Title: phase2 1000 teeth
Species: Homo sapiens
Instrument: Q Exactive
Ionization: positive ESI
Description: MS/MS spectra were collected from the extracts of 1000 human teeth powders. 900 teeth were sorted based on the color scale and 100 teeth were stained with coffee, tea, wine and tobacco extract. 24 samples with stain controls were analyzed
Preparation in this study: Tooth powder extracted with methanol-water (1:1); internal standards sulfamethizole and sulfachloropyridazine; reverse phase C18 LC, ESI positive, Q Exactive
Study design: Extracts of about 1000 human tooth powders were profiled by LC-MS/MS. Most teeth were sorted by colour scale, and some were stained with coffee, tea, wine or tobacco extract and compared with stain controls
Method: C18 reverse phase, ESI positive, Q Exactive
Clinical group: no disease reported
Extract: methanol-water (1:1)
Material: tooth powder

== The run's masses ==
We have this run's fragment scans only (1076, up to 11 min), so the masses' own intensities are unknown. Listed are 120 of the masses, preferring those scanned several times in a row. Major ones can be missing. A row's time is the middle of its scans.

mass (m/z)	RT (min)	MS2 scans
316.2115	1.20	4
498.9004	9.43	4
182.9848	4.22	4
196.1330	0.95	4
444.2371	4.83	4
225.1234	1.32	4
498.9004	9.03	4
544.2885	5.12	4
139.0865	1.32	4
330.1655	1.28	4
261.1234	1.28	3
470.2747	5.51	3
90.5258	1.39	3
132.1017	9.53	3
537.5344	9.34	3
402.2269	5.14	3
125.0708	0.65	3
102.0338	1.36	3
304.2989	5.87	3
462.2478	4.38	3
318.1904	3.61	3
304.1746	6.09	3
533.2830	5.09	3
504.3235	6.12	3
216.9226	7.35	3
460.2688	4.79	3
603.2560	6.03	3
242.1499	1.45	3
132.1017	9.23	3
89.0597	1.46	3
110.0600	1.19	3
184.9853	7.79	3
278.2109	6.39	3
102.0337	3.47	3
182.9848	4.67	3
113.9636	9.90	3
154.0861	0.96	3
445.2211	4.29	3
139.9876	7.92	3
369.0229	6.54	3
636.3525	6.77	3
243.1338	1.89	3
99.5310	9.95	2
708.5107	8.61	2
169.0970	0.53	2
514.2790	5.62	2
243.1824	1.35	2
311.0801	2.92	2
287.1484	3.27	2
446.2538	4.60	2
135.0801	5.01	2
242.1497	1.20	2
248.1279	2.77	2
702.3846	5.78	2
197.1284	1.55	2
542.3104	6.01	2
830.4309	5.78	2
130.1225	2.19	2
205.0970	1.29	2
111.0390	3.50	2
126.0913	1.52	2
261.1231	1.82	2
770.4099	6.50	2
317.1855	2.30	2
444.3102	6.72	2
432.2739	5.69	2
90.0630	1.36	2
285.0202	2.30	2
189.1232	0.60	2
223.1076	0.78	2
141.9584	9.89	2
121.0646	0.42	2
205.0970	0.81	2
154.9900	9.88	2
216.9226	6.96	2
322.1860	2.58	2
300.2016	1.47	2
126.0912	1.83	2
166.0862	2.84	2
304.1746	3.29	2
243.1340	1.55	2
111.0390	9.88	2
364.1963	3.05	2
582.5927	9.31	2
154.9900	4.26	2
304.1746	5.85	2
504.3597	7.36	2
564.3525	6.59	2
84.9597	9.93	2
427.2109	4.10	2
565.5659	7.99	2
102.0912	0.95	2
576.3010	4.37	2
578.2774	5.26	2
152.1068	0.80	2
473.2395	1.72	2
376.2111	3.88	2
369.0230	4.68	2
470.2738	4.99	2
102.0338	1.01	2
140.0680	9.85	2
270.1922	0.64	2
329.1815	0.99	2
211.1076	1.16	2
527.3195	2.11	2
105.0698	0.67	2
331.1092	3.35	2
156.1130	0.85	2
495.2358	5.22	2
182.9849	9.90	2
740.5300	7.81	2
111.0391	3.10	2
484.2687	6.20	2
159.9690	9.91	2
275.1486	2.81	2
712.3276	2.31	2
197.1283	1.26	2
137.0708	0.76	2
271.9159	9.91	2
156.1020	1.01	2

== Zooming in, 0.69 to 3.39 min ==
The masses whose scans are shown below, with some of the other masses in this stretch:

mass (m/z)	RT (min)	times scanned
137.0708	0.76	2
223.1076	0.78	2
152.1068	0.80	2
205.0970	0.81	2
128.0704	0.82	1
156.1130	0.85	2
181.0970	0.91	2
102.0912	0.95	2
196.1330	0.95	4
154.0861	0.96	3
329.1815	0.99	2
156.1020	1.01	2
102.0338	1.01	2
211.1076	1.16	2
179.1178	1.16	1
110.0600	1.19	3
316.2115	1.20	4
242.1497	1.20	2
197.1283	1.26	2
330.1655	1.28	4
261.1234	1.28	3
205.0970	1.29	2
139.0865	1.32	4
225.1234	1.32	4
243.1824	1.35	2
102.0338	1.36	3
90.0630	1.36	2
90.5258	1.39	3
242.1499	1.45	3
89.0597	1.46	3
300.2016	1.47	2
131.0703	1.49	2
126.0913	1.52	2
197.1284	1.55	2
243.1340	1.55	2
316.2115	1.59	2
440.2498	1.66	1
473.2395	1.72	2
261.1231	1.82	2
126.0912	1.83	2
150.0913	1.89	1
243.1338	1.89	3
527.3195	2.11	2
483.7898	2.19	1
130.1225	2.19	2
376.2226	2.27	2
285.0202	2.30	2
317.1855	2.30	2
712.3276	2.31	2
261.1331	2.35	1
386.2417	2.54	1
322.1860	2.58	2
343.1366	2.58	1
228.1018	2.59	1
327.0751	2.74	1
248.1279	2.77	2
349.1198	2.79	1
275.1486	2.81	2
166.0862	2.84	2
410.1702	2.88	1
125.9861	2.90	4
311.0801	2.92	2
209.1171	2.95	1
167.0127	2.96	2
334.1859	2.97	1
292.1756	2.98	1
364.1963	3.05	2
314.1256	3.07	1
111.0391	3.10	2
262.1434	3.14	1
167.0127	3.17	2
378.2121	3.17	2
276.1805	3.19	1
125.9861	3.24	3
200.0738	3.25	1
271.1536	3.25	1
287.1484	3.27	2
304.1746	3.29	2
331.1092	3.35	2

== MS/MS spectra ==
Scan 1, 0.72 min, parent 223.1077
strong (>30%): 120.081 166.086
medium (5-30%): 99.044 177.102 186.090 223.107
Glycyl-L-phenylalanine, C11H14N2O3, [M+H]+, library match (level 2). SMILES NCC(=O)NC(Cc1ccccc1)C(=O)O. Class: Carboxylic acids and derivatives.
Peak formulas, by exact mass: m/z 120.081 C8H10N+ phenylalanine immonium; m/z 166.086 C9H12NO2+ (C2H3NO lost); m/z 177.102 C10H13N2O+ (CH2O2 lost); m/z 223.107 precursor

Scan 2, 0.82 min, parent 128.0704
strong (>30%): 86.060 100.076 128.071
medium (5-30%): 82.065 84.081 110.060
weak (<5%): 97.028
The ion is C6H10NO2+. A better scan would help confirm this. Estimated probability 0.98.
Peak formulas, by exact mass: m/z 82.065 C5H8N+ (CH2O2 lost); m/z 84.081 C5H10N+ (CO2 lost); m/z 86.060 C4H8NO+ (C2H2O lost); m/z 100.076 C5H10NO+ (CO lost); m/z 110.060 C6H8NO+ (H2O lost); m/z 128.071 precursor
Ranked candidates for C6H9NO2 [M+H]+: N-Ethylsuccinimide, CCN1C(=O)CCC1=O: 0.36; none of these: 0.64

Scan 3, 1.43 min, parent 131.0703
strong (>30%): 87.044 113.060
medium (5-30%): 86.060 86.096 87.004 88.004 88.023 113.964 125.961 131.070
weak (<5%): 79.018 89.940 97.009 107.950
Precursor loses H2O to 113.060. Fragments with one fitting formula: 87.044 C4H7O2+, 86.060 C4H8NO+. No confident formula. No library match.

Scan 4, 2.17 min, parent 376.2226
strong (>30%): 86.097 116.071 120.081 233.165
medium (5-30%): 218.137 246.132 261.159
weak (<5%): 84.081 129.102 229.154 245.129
Tentatively Leu-Phe-Pro, CC(C)CC(N)C(=O)NC(Cc1ccccc1)C(=O)N1CCCC1C(=O)O or a related isomer (C20H29N3O4, [M+H]+). Estimated probability 0.52. Class: Carboxylic acids and derivatives.
Peak formulas, by exact mass: m/z 86.097 C5H12N+; m/z 116.071 C5H10NO2+; m/z 120.081 C8H10N+; m/z 233.165 C14H21N2O+; m/z 261.159 C15H21N2O2+
Ranked candidates for C20H29N3O4 [M+H]+: Leu-Phe-Pro, CC(C)CC(N)C(=O)NC(Cc1ccccc1)C(=O)N1CCCC1C(=O)O: 0.25; Ile-Phe-Pro, CCC(C)C(N)C(=O)NC(Cc1ccccc1)C(=O)N1CCCC1C(=O)O: 0.09; Phe-Leu-Pro, CC(C)CC(NC(=O)C(N)Cc1ccccc1)C(=O)N1CCCC1C(=O)O: 0.04; Phe-Ile-Pro, CCC(C)C(NC(=O)C(N)Cc1ccccc1)C(=O)N1CCCC1C(=O)O: 0.04; none of these: 0.58

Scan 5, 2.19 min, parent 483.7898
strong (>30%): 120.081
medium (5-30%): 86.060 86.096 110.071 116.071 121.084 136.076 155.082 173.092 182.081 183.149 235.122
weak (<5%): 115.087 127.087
Fragments with one fitting formula: 120.081 C8H10N+, 116.071 C5H10NO2+, 86.096 C5H12N+, 86.060 C4H8NO+. No confident formula. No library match.

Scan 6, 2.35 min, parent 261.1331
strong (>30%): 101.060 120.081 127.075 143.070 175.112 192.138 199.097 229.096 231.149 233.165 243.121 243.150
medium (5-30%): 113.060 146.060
Fragments with one fitting formula: 143.070 C7H11O3+, 120.081 C8H10N+. No confident formula. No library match.

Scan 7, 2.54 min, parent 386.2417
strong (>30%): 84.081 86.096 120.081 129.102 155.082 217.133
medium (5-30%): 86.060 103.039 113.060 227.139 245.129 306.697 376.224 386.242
Fragments with one fitting formula: 120.081 C8H10N+, 103.039 C4H7O3+, 86.096 C5H12N+, 86.060 C4H8NO+, 84.081 C5H10N+. No confident formula. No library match.

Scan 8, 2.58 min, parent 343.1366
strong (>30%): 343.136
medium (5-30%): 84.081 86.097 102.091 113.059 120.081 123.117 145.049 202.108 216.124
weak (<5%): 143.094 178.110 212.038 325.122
Fragments with one fitting formula: 123.117 C9H15+, 120.081 C8H10N+, 86.097 C5H12N+, 84.081 C5H10N+. No confident formula. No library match.

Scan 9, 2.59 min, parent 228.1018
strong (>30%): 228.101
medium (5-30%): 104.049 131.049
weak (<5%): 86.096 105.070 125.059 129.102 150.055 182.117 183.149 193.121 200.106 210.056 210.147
Best ion formula, uncertain: C14H14NO2+. Estimated probability 0.80.
Peak formulas, by exact mass: m/z 104.049 C7H6N+; m/z 105.070 C8H9+; m/z 125.059 C7H9O2+; m/z 131.049 C9H7O+ (C5H7NO lost); m/z 150.055 C8H8NO2+ (C6H6 lost); m/z 200.106 C13H14NO+ (CO lost); m/z 228.101 precursor

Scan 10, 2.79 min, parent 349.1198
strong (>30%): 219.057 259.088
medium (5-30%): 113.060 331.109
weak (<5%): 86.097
Precursor loses H2O to 331.109. Ranked ion formulas (unconfirmed): C17H21N2O4S+ 0.10. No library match.

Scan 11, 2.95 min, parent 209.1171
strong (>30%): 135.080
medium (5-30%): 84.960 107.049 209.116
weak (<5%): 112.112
The ion is C12H17O3+. Estimated probability 0.99.
Peak formulas, by exact mass: m/z 107.049 C7H7O+; m/z 135.080 C9H11O+ (C3H6O2 lost); m/z 209.116 precursor

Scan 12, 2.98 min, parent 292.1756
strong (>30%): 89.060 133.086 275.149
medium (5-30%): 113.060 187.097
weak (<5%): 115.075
Likely formula C13H22O6 ([M+NH4]+, ion C13H26NO6+). Estimated probability 0.76.
Peak formulas, by exact mass: m/z 89.060 C4H9O2+; m/z 113.060 C6H9O2+; m/z 133.086 C6H13O3+; m/z 187.097 C9H15O4+; m/z 275.149 C13H23O6+ (NH3 lost)

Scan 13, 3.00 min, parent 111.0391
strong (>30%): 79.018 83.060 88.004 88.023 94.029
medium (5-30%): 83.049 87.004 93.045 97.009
No confident formula. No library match.

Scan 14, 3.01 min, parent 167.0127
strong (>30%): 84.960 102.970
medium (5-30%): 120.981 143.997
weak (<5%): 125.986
Likely inorganic or metal-containing ion. Estimated probability 0.80.

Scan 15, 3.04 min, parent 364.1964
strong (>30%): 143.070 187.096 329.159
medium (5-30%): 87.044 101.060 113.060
Likely formula C16H26O8 ([M+NH4]+, ion C16H30NO8+). Estimated probability 0.95.
Peak formulas, by exact mass: m/z 87.044 C4H7O2+; m/z 101.060 C5H9O2+; m/z 113.060 C6H9O2+; m/z 143.070 C7H11O3+; m/z 187.096 C9H15O4+; m/z 329.159 C16H25O7+ (H2O + NH3 lost)
Ranked candidates for C16H26O8 [M+NH4]+: C=C(C)C(=O)OCC(O)COCCOCC(O)COC(=O)C(=C)C: 0.18; C=C(C)C(=O)COC(O)COCCOCC(O)COC(=O)C(=C)C: 0.05; CC=CC(=O)OCC(O)COCCOCC(O)COC(=O)C=CC: 0.04; none of these: 0.73

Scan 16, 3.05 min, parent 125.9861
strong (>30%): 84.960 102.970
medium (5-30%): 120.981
Likely calcium adduct ion: CaC3H4NO2+. Estimated probability 0.65.

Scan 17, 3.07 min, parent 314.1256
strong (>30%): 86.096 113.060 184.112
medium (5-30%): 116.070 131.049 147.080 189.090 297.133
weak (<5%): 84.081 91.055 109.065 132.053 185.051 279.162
Fragments with one fitting formula: 116.070 C5H10NO2+, 86.096 C5H12N+. No confident formula. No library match.

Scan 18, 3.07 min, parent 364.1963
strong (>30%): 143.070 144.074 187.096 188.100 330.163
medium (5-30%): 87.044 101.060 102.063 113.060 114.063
The ion is C16H30NO8+. A better scan would help confirm this. Much of the strong signal is not assigned to this ion.

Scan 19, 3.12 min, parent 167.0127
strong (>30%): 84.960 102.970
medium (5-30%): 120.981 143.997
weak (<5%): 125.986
Likely inorganic or metal-containing ion. Estimated probability 0.80.

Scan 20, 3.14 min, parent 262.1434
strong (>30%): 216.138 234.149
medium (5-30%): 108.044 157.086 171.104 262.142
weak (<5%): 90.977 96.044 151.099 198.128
Likely formula C15H19NO3 ([M+H]+, ion C15H20NO3+). Estimated probability 0.86.
Peak formulas, by exact mass: m/z 108.044 C6H6NO+; m/z 157.086 C8H13O3+; m/z 198.128 C14H16N+ (CH2O2 + H2O lost); m/z 216.138 C14H18NO+ (CH2O2 lost); m/z 234.149 C14H20NO2+ (CO lost); m/z 262.142 precursor

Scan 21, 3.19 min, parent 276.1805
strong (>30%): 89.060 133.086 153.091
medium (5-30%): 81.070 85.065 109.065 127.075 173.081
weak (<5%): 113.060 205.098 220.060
The ion is C13H26NO5+. Estimated probability 0.99.
Peak formulas, by exact mass: m/z 81.070 C6H9+; m/z 85.065 C5H9O+; m/z 89.060 C4H9O2+; m/z 109.065 C7H9O+; m/z 113.060 C6H9O2+; m/z 127.075 C7H11O2+; m/z 133.086 C6H13O3+; m/z 173.081 C8H13O4+

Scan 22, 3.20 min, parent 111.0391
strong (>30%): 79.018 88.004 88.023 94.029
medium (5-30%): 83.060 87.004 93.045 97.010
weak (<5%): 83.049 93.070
No confident formula. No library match.

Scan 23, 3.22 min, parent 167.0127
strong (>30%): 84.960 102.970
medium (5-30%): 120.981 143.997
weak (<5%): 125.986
Likely inorganic or metal-containing ion. Estimated probability 0.80.

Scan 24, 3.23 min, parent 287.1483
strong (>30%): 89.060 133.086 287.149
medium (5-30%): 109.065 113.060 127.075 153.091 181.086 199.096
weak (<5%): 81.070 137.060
Best ion formula, uncertain: C14H23O6+. The call may need more than this one scan. Estimated probability 0.56.
Peak formulas, by exact mass: m/z 81.070 C6H9+; m/z 89.060 C4H9O2+; m/z 109.065 C7H9O+; m/z 113.060 C6H9O2+; m/z 127.075 C7H11O2+; m/z 133.086 C6H13O3+; m/z 137.060 C8H9O2+; m/z 153.091 C9H13O2+; m/z 181.086 C10H13O3+; m/z 199.096 C10H15O4+ (C4H8O2 lost); m/z 287.149 precursor

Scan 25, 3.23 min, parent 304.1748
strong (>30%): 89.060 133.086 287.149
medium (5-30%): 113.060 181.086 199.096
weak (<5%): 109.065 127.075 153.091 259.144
The ion is C14H26NO6+. Estimated probability 0.98.
Peak formulas, by exact mass: m/z 89.060 C4H9O2+; m/z 113.060 C6H9O2+; m/z 133.086 C6H13O3+; m/z 153.091 C9H13O2+; m/z 199.096 C10H15O4+; m/z 287.149 C14H23O6+ (NH3 lost)

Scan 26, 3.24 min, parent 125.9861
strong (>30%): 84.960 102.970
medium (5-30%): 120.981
Likely calcium adduct ion: CaC3H4NO2+. Estimated probability 0.65.

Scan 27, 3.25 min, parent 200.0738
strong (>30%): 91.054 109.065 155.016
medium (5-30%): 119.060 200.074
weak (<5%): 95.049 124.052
The ion is C9H14NO2S+. Estimated probability 1.00. Class: Benzene and substituted derivatives.
Peak formulas, by exact mass: m/z 91.054 C7H7+; m/z 109.065 C7H9O+ (C2H5NOS lost); m/z 155.016 C7H7O2S+ (C2H7N lost); m/z 200.074 precursor

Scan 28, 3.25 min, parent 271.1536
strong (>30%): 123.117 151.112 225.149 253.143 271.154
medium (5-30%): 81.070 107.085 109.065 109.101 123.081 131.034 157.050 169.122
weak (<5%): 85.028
The ion is C14H23O5+. Estimated probability 0.99.
Peak formulas, by exact mass: m/z 81.070 C6H9+; m/z 85.028 C4H5O2+; m/z 107.085 C8H11+; m/z 109.065 C7H9O+; m/z 109.101 C8H13+; m/z 123.081 C8H11O+; m/z 123.117 C9H15+; m/z 131.034 C5H7O4+; m/z 151.112 C10H15O+; m/z 157.050 C7H9O4+; m/z 169.122 C10H17O2+; m/z 225.149 C13H21O3+ (CH2O2 lost); m/z 253.143 C14H21O4+ (H2O lost); m/z 271.154 precursor

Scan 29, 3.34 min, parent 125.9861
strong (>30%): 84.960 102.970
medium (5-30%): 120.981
Likely calcium adduct ion: CaC3H4NO2+. Estimated probability 0.65.

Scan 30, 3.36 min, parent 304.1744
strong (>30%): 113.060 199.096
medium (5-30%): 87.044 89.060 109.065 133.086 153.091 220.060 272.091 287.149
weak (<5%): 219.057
Likely formula C14H22O6 ([M+NH4]+, ion C14H26NO6+). Estimated probability 0.86.
Peak formulas, by exact mass: m/z 87.044 C4H7O2+; m/z 89.060 C4H9O2+; m/z 109.065 C7H9O+; m/z 113.060 C6H9O2+; m/z 133.086 C6H13O3+; m/z 153.091 C9H13O2+; m/z 199.096 C10H15O4+; m/z 287.149 C14H23O6+ (NH3 lost)

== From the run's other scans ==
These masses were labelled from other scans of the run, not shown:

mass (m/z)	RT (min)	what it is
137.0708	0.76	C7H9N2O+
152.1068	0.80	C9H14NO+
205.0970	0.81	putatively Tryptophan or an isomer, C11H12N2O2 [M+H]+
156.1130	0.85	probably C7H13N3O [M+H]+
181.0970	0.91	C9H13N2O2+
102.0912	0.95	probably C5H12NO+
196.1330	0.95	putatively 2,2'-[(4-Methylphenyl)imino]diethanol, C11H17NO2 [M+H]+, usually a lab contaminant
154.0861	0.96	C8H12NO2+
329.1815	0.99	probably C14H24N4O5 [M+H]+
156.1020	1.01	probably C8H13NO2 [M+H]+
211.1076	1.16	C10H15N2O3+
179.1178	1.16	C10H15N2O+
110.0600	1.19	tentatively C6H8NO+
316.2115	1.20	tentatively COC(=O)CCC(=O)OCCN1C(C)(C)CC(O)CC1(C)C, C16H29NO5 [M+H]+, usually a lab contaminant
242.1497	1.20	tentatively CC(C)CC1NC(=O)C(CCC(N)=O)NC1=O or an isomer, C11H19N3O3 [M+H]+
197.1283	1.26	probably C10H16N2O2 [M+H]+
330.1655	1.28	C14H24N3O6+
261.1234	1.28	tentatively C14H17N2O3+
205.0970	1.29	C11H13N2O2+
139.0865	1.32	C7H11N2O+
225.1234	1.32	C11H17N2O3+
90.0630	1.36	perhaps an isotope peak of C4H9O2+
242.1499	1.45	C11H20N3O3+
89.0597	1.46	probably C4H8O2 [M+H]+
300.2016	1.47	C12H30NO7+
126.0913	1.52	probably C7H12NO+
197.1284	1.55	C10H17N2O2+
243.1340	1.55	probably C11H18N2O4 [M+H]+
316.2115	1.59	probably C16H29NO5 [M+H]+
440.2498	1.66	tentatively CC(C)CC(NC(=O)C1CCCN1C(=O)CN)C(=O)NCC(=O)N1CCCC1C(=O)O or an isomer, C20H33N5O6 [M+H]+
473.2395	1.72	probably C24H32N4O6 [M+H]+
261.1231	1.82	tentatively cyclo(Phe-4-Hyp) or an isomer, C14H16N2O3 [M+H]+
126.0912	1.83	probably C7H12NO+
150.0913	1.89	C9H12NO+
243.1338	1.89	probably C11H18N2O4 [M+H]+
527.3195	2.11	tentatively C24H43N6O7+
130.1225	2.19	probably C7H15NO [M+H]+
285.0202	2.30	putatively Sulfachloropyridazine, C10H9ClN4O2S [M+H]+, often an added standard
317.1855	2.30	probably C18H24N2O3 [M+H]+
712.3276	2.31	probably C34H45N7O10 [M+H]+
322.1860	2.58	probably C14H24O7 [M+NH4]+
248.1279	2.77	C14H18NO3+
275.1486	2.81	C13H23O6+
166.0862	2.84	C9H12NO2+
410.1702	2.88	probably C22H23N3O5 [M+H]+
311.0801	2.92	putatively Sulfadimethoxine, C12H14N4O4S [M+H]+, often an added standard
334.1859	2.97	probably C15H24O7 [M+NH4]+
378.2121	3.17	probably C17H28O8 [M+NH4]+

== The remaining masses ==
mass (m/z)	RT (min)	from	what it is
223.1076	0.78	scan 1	putatively Glycyl-L-phenylalanine, C11H14N2O3 [M+H]+
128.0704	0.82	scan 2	probably C6H10NO2+
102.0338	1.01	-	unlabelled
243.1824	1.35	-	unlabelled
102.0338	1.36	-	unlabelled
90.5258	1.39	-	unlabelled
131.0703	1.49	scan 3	unlabelled
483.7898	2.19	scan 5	unlabelled
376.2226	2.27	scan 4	tentatively Leu-Phe-Pro or an isomer, C20H29N3O4 [M+H]+
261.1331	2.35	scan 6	unlabelled
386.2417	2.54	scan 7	unlabelled
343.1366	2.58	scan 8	unlabelled
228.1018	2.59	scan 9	tentatively C14H14NO2+
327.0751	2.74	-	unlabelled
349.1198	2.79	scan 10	unlabelled
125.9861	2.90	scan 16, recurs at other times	probably a calcium adduct ion (perhaps background, or a peak's tail)
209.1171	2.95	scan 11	C12H17O3+
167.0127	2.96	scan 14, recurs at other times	probably an inorganic or metal-containing ion (perhaps background, or a peak's tail)
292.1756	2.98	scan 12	probably C13H22O6 [M+NH4]+
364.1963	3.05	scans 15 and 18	probably C16H26O8 [M+NH4]+
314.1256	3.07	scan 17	unlabelled
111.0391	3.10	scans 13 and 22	unlabelled
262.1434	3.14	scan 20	probably C15H19NO3 [M+H]+
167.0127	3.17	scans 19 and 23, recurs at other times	probably an inorganic or metal-containing ion (perhaps background, or a peak's tail)
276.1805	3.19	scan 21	C13H26NO5+
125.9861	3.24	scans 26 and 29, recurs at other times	probably a calcium adduct ion (perhaps background, or a peak's tail)
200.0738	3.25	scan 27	C9H14NO2S+
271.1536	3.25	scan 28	C14H23O5+
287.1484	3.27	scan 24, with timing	probably [M+H]+ of the molecule that gives 304.1746 (C14H22O6)
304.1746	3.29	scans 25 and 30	probably C14H22O6 [M+NH4]+
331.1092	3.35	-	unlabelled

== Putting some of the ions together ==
- At 3.29 min, 2 masses probably come from one molecule, C14H22O6: 304.1746 [M+NH4]+ and 287.1484 [M+H]+.